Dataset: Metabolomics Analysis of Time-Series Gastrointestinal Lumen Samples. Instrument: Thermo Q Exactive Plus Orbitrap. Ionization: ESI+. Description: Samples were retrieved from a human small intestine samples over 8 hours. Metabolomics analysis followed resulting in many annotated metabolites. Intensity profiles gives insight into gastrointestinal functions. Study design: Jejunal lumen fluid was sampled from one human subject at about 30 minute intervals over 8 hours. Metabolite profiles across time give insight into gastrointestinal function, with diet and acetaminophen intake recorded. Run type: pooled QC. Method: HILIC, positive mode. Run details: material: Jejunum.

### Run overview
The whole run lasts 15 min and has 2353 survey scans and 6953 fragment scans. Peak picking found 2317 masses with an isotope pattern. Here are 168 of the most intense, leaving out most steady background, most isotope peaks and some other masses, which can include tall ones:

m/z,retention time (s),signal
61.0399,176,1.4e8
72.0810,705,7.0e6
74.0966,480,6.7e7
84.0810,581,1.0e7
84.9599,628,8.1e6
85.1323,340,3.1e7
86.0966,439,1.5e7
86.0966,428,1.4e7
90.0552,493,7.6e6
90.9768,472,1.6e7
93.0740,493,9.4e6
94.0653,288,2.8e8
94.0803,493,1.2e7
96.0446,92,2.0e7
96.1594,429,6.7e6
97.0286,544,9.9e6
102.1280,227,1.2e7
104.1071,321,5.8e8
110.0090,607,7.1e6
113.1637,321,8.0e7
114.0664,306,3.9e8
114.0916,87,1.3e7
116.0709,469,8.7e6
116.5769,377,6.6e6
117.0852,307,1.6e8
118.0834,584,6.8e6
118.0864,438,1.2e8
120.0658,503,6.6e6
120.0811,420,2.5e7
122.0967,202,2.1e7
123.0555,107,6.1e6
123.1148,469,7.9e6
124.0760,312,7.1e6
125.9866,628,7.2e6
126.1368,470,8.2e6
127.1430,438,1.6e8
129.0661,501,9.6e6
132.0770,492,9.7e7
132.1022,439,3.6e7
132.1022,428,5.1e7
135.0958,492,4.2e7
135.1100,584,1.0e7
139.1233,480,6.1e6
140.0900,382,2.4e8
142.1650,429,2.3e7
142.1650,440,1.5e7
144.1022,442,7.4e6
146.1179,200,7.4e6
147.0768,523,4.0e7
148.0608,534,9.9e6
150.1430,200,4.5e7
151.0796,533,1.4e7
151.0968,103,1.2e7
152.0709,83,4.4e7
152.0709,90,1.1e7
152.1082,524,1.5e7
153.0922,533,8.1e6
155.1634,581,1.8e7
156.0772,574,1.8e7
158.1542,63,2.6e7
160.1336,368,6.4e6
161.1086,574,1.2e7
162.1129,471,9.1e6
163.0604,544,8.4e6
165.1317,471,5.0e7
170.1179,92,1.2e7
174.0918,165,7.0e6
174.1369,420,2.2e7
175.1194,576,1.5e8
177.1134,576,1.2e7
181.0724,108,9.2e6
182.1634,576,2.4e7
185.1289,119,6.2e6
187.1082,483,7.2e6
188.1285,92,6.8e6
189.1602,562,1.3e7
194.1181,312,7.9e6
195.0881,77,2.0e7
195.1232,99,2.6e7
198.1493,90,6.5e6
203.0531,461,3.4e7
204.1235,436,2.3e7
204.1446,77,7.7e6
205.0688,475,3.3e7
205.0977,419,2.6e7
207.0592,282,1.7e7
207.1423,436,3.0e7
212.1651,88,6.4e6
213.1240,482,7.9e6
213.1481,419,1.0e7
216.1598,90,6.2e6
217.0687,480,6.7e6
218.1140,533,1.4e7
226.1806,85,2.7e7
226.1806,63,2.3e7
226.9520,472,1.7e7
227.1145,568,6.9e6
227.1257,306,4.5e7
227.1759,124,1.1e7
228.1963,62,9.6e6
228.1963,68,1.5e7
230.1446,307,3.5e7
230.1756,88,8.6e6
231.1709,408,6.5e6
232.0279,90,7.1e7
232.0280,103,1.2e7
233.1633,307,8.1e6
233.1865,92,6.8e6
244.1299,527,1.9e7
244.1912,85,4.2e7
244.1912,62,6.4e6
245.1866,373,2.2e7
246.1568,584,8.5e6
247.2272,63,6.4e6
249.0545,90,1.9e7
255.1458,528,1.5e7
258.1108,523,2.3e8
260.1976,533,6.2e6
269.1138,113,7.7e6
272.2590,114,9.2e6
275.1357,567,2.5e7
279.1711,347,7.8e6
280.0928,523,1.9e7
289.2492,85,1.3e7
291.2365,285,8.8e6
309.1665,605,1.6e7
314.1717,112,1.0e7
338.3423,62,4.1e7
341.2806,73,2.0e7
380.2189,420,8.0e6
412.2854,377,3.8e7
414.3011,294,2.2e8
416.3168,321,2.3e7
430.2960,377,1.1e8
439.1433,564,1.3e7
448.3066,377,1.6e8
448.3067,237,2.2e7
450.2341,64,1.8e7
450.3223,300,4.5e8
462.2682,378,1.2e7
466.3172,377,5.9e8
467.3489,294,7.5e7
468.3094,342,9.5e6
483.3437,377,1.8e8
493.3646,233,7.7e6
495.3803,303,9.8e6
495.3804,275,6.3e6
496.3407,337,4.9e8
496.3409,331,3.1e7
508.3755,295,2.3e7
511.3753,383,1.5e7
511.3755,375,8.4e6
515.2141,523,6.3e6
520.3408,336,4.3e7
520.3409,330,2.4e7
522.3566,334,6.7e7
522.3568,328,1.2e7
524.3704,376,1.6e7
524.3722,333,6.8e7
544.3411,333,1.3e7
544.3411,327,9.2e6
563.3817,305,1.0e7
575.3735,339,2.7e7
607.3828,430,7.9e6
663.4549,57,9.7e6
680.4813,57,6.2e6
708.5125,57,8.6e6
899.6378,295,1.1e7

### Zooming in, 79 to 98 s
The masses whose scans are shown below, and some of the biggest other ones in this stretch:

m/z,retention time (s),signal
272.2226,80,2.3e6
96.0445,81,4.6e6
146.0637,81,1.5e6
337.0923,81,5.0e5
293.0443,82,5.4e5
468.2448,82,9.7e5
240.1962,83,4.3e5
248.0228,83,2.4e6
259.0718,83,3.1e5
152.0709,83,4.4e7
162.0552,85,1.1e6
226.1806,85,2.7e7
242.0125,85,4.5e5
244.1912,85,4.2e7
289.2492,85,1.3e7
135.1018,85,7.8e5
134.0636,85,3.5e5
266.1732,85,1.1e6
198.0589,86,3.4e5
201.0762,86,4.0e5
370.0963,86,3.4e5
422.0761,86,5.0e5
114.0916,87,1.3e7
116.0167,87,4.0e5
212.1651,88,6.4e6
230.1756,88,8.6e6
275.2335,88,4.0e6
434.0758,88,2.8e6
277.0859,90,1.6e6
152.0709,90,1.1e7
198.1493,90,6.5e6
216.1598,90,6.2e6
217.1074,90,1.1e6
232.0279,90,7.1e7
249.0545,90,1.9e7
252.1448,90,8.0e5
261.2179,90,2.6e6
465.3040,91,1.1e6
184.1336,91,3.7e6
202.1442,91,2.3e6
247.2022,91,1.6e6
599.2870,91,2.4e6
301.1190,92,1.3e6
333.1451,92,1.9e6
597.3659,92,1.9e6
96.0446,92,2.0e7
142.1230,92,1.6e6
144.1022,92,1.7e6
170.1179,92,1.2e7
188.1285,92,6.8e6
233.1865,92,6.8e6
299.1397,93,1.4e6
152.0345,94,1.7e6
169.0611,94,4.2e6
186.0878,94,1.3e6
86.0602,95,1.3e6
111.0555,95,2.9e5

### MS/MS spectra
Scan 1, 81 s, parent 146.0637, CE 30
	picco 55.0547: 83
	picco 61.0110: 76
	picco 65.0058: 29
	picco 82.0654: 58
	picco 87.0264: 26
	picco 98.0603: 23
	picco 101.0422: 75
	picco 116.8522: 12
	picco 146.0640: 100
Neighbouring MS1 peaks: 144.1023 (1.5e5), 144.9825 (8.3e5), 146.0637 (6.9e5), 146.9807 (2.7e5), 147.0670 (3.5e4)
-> The ion is C6H12NOS+. Estimated probability 1.00. Likely class: Sulfoxides.
Peak assignments: 146.0640 = C6H12NOS+ precursor | 101.0422 = C5H9S+ (CH3NO lost) | 98.0603 = C5H8NO+ (CH4S lost) | 87.0264 = C4H7S+ (C2H5NO lost) | 82.0654 = C5H8N+ (CH4OS lost) | 65.0058 = CH5OS+ (C5H7N lost) | 61.0110 = C2H5S+ (C4H7NO lost) | 55.0547 = C4H7+ (C2H5NOS lost)

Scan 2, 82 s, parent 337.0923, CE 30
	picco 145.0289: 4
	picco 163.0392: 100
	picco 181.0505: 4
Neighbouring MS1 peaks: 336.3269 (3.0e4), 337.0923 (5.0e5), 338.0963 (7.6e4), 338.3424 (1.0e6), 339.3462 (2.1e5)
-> Likely formula C16H16O8 ([M+H]+, ion C16H17O8+). Estimated probability 0.80. Likely class: Cinnamic acids and derivatives.
Peak assignments: 163.0392 = C9H7O3+ | 145.0289 = C9H5O2+
Structure candidates for C16H16O8 [M+H]+, most likely first: 14% Dactylifric acid, O=C(C=Cc1ccc(O)c(O)c1)OC1C=C(C(=O)O)CC(O)C1O | 9% 3-Caffeoylquinic acid lactone, O=C(C=Cc1ccc(O)c(O)c1)OC1CC2(O)CC(OC2=O)C1O | 7% 4-o-caffeoylshikimic acid, O=C(C=Cc1ccc(O)c(O)c1)OC1C(O)C=C(C(=O)O)CC1O | 5% O=C(C=Cc1ccc(O)c(O)c1)OC12CC(O)C(O)C(C1)OC2=O | 65% something else

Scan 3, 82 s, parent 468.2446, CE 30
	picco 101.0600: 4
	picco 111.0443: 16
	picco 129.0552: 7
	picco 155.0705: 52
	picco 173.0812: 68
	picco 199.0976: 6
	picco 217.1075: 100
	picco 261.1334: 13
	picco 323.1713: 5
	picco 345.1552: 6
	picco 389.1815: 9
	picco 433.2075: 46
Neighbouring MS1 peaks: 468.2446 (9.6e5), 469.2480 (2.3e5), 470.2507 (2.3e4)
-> Likely formula C20H34O11 ([M+NH4]+, ion C20H38NO11+). Estimated probability 0.96. Likely class: Carboxylic acids and derivatives.
Peak assignments: 433.2075 = C20H33O10+ (H2O + NH3 lost) | 389.1815 = C18H29O9+ | 323.1713 = C14H27O8+ | 261.1334 = C12H21O6+ | 217.1075 = C10H17O5+ | 199.0976 = C10H15O4+ | 173.0812 = C8H13O4+ | 155.0705 = C8H11O3+ | 129.0552 = C6H9O3+ | 111.0443 = C6H7O2+ | 101.0600 = C5H9O2+
Structure candidates for C20H34O11 [M+NH4]+, most likely first: 7% O=C(O)CCCCC(=O)OCCOCCOCCOCCOC(=O)CCCCC(=O)O | 5% O=C(CCCCC(=O)OCCOCCOC(=O)CCCCC(=O)OCCO)OCCO (in silico) | 88% something else

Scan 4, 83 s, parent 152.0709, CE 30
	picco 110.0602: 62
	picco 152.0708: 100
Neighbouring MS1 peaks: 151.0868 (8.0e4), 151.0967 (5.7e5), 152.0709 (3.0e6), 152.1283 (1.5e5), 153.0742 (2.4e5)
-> [M+H]+ of C8H9NO2; a weak lead is Acetaminophen, CC(=O)Nc1ccc(O)cc1 or something close to it. Estimated probability 0.52.
Peak assignments: 152.0708 = C8H10NO2+ precursor | 110.0602 = C6H8NO+ (C2H2O lost)
Structure candidates for C8H9NO2 [M+H]+, most likely first: 41% Acetaminophen, CC(=O)Nc1ccc(O)cc1 | 4% 3-Acetamidophenol, CC(=O)Nc1cccc(O)c1 | 55% something else

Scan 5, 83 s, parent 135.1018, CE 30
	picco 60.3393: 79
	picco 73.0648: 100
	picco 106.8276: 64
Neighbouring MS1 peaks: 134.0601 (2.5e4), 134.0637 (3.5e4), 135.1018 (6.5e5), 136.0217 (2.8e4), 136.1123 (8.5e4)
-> The ion is C6H15O3+. This scan alone may not settle the call.

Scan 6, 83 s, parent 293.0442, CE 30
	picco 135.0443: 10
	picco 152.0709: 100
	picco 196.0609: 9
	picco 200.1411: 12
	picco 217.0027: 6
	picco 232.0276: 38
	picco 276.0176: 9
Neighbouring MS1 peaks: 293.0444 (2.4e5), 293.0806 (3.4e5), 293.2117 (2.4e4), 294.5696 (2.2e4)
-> Tentative formulas, best first: C9H13N2O7S+ 0.67; C12H10ClN4O3+ 0.22; C13H10KN4O2+ 0.11. If C9H13N2O7S+: fragments: 276.0176 C9H10NO7S+, 232.0276 C8H10NO5S+, 196.0609 C9H10NO4+, 152.0709 C8H10NO2+, 135.0443 C8H7O2+. The spectrum may be mixed.

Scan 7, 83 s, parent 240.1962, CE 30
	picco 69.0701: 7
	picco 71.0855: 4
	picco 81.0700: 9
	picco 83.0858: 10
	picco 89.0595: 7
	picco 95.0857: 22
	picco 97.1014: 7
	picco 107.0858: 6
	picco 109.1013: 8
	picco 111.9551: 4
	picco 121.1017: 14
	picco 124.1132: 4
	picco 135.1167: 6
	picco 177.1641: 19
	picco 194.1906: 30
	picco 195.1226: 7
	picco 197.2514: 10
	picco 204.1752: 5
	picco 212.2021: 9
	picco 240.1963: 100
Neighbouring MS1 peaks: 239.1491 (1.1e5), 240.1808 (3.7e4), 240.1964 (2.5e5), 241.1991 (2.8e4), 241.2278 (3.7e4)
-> The ion is C14H26NO2+. Estimated probability 0.99.
Peak assignments: 240.1963 = C14H26NO2+ precursor | 212.2021 = C13H26NO+ (CO lost) | 204.1752 = C14H22N+ (2 H2O lost) | 194.1906 = C13H24N+ (CH2O2 lost) | 177.1641 = C13H21+ (CH5NO2 lost) | 135.1167 = C10H15+ | 124.1132 = C8H14N+ | 121.1017 = C9H13+ | 109.1013 = C8H13+ | 107.0858 = C8H11+ | 97.1014 = C7H13+ | 95.0857 = C7H11+ | 83.0858 = C6H11+ | 81.0700 = C6H9+ | 71.0855 = C5H11+ | 69.0701 = C5H9+

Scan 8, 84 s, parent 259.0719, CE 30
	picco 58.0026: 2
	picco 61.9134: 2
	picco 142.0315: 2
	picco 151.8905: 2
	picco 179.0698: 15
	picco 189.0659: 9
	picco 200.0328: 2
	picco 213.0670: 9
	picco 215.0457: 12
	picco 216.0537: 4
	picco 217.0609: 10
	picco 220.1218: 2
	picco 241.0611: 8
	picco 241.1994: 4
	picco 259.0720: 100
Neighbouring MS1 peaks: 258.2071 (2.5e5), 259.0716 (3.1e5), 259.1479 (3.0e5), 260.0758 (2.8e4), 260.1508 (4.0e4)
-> Likely formula C13H10N2O4 ([M+H]+, ion C13H11N2O4+). Estimated probability 0.87.
Peak assignments: 259.0720 = C13H11N2O4+ precursor | 241.0611 = C13H9N2O3+ (H2O lost) | 217.0609 = C11H9N2O3+ (C2H2O lost) | 216.0537 = C11H8N2O3+• | 215.0457 = C11H7N2O3+ (C2H4O lost) | 213.0670 = C12H9N2O2+ (CH2O2 lost) | 189.0659 = C10H9N2O2+ (C3H2O2 lost)

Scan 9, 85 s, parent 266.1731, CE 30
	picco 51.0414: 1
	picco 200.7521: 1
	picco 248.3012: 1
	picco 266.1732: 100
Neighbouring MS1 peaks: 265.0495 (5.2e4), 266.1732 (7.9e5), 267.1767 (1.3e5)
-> The ion is C13H25NNaO3+. Another ion of the same compound would help confirm this.

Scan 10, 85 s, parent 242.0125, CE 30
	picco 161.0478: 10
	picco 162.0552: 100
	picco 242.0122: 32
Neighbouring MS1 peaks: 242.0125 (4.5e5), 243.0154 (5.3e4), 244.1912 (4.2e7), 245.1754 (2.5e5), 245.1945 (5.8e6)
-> Likely formula C9H7NO5S ([M+H]+, ion C9H8NO5S+). Estimated probability 0.99.
Peak assignments: 242.0122 = C9H8NO5S+ precursor | 162.0552 = C9H8NO2+ (SO3 lost)
Structure candidates for C9H7NO5S [M+H]+, most likely first: 12% (8-hydroxyquinolin-5-yl) hydrogen sulfate, O=S(=O)(O)Oc1ccc(O)c2ncccc12 | 88% something else

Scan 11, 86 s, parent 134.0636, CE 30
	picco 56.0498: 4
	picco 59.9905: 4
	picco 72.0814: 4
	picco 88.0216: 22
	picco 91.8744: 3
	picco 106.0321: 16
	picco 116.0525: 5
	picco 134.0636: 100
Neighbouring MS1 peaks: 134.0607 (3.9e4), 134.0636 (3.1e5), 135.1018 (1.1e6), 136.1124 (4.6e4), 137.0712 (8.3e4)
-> Likely formula C5H11NOS ([M+H]+, ion C5H12NOS+). Estimated probability 0.96.
Peak assignments: 134.0636 = C5H12NOS+ precursor | 116.0525 = C5H10NS+ (H2O lost) | 106.0321 = C3H8NOS+ (C2H4 lost) | 88.0216 = C3H6NS+ (C2H6O lost) | 72.0814 = C4H10N+ (CH2OS lost) | 59.9905 = CH2NS+ (C4H10O lost) | 56.0498 = C3H6N+ (C2H6OS lost)

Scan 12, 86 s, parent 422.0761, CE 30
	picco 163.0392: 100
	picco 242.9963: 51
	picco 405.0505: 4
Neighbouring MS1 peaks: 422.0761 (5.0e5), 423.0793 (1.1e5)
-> Likely formula C15H16O11S ([M+NH4]+, ion C15H20NO11S+). Estimated probability 0.96.
Peak assignments: 242.9963 = C9H7O6S+ | 163.0392 = C9H7O3+

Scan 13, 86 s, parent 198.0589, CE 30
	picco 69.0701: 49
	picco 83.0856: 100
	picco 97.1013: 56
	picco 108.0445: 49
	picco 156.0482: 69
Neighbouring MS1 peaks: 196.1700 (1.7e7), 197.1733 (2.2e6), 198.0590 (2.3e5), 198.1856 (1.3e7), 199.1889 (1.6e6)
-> Likely formula C9H11NO2S ([M+H]+, ion C9H12NO2S+). Estimated probability 0.80. The spectrum may be mixed.
Peak assignments: 156.0482 = C7H10NOS+ (C2H2O lost) | 108.0445 = C6H6NO+ (C3H6OS lost) | 83.0856 = C6H11+ | 69.0701 = C5H9+
Structure candidates for C9H11NO2S [M+H]+, most likely first: 37% N-(4-hydroxy-3-methylsulfanylphenyl)acetamide, CSc1cc(NC(C)=O)ccc1O | 63% something else

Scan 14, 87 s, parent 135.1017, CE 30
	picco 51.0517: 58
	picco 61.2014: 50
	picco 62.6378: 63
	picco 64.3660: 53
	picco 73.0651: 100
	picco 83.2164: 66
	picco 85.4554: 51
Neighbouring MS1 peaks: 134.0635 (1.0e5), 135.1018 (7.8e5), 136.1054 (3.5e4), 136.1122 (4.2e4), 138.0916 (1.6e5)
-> The ion is C6H15O3+. This scan alone may not settle the call. Some main peaks are unassigned, so the spectrum may be mixed.

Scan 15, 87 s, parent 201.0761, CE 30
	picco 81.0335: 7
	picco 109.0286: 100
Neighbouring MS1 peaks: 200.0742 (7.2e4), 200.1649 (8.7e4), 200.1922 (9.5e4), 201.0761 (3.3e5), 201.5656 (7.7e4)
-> The ion is C9H13O5+. Estimated probability 0.98.
Peak assignments: 109.0286 = C6H5O2+ (C3H8O3 lost) | 81.0335 = C5H5O+
Structure candidates for C9H12O5 [M+H]+, most likely first: 7% dimethyl (1R,2R)-4-oxocyclopentane-1,2-dicarboxylate, COC(=O)C1CC(=O)CC1C(=O)OC | 6% [(2S,6R)-2-methoxy-5-oxo-2H-pyran-6-yl]methyl acetate, COC1C=CC(=O)C(COC(C)=O)O1 | 87% something else

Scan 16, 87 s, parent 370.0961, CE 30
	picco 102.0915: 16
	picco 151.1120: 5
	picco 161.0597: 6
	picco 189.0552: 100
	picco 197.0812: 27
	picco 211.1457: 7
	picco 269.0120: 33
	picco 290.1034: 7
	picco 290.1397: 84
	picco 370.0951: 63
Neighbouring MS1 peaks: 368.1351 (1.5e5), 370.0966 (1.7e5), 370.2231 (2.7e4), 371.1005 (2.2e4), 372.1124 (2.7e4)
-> Mass differences fit SO3 to 290.1397. Tentative formulas, best first: C16H20NO7S+ 0.86. If C16H20NO7S+: peaks explained: 290.1397 C16H20NO4+, 290.1034 C15H16NO5+, 269.0120 C11H9O6S+, 197.0812 C10H13O4+, 189.0552 C11H9O3+, 161.0597 C10H9O2+, 151.1120 C10H15O+, 102.0915 C5H12NO+.

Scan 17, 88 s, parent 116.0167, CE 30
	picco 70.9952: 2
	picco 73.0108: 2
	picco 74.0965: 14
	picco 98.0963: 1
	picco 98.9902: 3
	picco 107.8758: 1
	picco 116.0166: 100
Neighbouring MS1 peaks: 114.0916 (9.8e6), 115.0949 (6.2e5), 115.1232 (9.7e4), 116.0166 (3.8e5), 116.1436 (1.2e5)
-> The ion is C4H6NOS+.

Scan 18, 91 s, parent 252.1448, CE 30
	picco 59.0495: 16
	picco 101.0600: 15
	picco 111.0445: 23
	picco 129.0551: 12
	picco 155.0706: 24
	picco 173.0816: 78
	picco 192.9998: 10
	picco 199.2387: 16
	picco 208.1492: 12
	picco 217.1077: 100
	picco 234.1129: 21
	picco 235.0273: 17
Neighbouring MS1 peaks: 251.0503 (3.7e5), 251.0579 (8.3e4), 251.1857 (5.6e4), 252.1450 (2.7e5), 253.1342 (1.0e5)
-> [M+NH4]+ of C10H18O6; best candidate, uncertain: 6-[2-(2-hydroxyethoxy)ethoxy]-6-oxohexanoic acid, O=C(O)CCCCC(=O)OCCOCCO. Estimated probability 0.61.
Peak assignments: 217.1077 = C10H17O5+ (H2O + NH3 lost) | 173.0816 = C8H13O4+ | 155.0706 = C8H11O3+ | 129.0551 = C6H9O3+ | 111.0445 = C6H7O2+ | 101.0600 = C5H9O2+ | 59.0495 = C3H7O+
Structure candidates for C10H18O6 [M+NH4]+, most likely first: 61% 6-[2-(2-hydroxyethoxy)ethoxy]-6-oxohexanoic acid, O=C(O)CCCCC(=O)OCCOCCO | 15% bis(2-hydroxyethyl) hexanedioate, O=C(CCCCC(=O)OCCO)OCCO | 24% something else

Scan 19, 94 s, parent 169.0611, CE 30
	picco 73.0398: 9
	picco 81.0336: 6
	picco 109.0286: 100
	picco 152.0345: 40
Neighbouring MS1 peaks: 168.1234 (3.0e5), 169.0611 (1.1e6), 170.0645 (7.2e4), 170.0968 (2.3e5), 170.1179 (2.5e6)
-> The ion is C7H9N2O3+. Estimated probability 1.00.
Peak assignments: 152.0345 = C7H6NO3+ (NH3 lost) | 109.0286 = C6H5O2+ (CH4N2O lost) | 81.0336 = C5H5O+ (C2H4N2O2 lost) | 73.0398 = C2H5N2O+ (C5H4O2 lost)

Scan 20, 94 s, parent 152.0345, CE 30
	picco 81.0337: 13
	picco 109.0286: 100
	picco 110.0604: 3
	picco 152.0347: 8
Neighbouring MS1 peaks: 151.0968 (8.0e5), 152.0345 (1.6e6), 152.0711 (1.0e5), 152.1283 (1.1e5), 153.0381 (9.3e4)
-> Elutes with scan 19, and the two masses fit one molecule, C7H8N2O3, as [M+H]+ there and [M+H-NH3]+ here. That would make the ion C7H6NO3+.
Peak assignments: 152.0347 = C7H6NO3+ precursor | 109.0286 = C6H5O2+ (HNCO lost) | 81.0337 = C5H5O+ (C2HNO2 lost)

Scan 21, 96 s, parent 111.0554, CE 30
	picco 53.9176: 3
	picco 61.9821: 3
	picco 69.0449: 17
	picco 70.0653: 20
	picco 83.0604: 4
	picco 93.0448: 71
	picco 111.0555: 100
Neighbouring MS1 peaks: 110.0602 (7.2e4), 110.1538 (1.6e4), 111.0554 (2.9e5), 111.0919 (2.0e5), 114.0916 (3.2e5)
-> Likely formula C5H6N2O ([M+H]+, ion C5H7N2O+). Estimated probability 0.99. Likely class: Organooxygen compounds.
Peak assignments: 111.0555 = C5H7N2O+ precursor | 93.0448 = C5H5N2+ (H2O lost) | 83.0604 = C4H7N2+ (CO lost) | 69.0449 = C3H5N2+ (C2H2O lost)
Structure candidates for C5H6N2O [M+H]+, most likely first: 16% 1-(1H-imidazol-5-yl)ethanone, CC(=O)c1cnc[nH]1 | 84% something else

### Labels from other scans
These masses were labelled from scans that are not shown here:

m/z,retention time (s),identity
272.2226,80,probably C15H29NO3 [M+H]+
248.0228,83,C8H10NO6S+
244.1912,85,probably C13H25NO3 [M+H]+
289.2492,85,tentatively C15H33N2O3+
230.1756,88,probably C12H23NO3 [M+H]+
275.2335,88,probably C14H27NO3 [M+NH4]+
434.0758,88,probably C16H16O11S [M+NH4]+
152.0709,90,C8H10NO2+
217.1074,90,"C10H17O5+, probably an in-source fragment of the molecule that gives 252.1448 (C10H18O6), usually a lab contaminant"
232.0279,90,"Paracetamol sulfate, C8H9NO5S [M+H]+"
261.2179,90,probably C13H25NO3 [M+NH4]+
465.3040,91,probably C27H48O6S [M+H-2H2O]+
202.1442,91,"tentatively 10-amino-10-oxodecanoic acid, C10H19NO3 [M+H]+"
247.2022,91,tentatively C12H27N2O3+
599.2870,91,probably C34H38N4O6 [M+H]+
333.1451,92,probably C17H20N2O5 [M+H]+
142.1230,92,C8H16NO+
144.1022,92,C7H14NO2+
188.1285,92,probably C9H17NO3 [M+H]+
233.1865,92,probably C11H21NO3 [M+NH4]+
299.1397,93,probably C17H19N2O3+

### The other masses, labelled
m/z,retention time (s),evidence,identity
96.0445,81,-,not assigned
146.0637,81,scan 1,C6H12NOS+
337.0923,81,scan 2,probably C16H16O8 [M+H]+
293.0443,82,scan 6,not assigned
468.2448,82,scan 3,probably C20H34O11 [M+NH4]+
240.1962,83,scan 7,C14H26NO2+
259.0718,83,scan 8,probably C13H10N2O4 [M+H]+
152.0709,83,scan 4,"tentatively Acetaminophen or an isomer, C8H9NO2 [M+H]+"
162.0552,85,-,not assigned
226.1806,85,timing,probably [M+H-H2O]+ of the molecule that gives 244.1912 (C13H25NO3)
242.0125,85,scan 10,probably C9H7NO5S [M+H]+
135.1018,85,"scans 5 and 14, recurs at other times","probably C6H15O3+ (perhaps background, or a peak's tail)"
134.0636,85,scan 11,probably C5H11NOS [M+H]+
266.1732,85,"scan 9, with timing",probably [M+Na]+ of the molecule that gives 244.1912 (C13H25NO3)
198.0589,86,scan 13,probably C9H11NO2S [M+H]+ (the spectrum may be mixed)
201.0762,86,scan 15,C9H13O5+
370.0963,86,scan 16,not assigned
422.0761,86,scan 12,probably C15H16O11S [M+NH4]+
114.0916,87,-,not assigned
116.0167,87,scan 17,probably C4H6NOS+
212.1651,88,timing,probably [M+H-H2O]+ of the molecule that gives 230.1756 (C12H23NO3)
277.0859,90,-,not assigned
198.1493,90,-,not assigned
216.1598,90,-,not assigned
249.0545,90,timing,probably [M+NH4]+ of the molecule that gives 232.0279 (Paracetamol sulfate)
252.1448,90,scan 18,"tentatively 6-[2-(2-hydroxyethoxy)ethoxy]-6-oxohexanoic acid, C10H18O6 [M+NH4]+, usually a lab contaminant"
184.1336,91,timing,probably [M+H-H2O]+ of the molecule that gives 202.1442 (tentatively 10-amino-10-oxodecanoic acid)
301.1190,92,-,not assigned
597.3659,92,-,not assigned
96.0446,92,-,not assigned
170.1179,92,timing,probably [M+H-H2O]+ of the molecule that gives 188.1285 (C9H17NO3)
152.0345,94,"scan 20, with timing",probably [M+H-NH3]+ of the molecule that gives 169.0611 (C7H8N2O3)
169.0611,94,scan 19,"C7H9N2O3+, which with 186.0878 and 152.0345 fits [M+H]+ of C7H8N2O3"
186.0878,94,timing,probably [M+NH4]+ of the molecule that gives 169.0611 (C7H8N2O3)
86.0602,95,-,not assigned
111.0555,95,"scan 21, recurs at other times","probably C5H6N2O [M+H]+ (perhaps background, or a peak's tail)"

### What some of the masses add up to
- At 85 s, 3 masses probably come from one molecule, C13H25NO3: 244.1912 [M+H]+, 266.1732 [M+Na]+ and 226.1806 [M+H-H2O]+.
- At 88 s, 2 masses probably come from one molecule, C12H23NO3: 230.1756 [M+H]+ and 212.1651 [M+H-H2O]+.
- At 90 s, 2 masses probably come from one molecule, Paracetamol sulfate (C8H9NO5S): 232.0279 [M+H]+ and 249.0545 [M+NH4]+.
- At 90 s, 2 masses probably come from one molecule, tentatively 6-[2-(2-hydroxyethoxy)ethoxy]-6-oxohexanoic acid (C10H18O6), usually a lab contaminant: 252.1448 [M+NH4]+ and 217.1074 fragment.
- At 91 s, 2 masses probably come from one molecule, tentatively 10-amino-10-oxodecanoic acid (C10H19NO3): 202.1442 [M+H]+ and 184.1336 [M+H-H2O]+.
- At 92 s, 2 masses probably come from one molecule, C9H17NO3: 188.1285 [M+H]+ and 170.1179 [M+H-H2O]+.
- At 94 s, 3 masses probably come from one molecule, C7H8N2O3: 169.0611 [M+H]+, 186.0878 [M+NH4]+ and 152.0345 [M+H-NH3]+.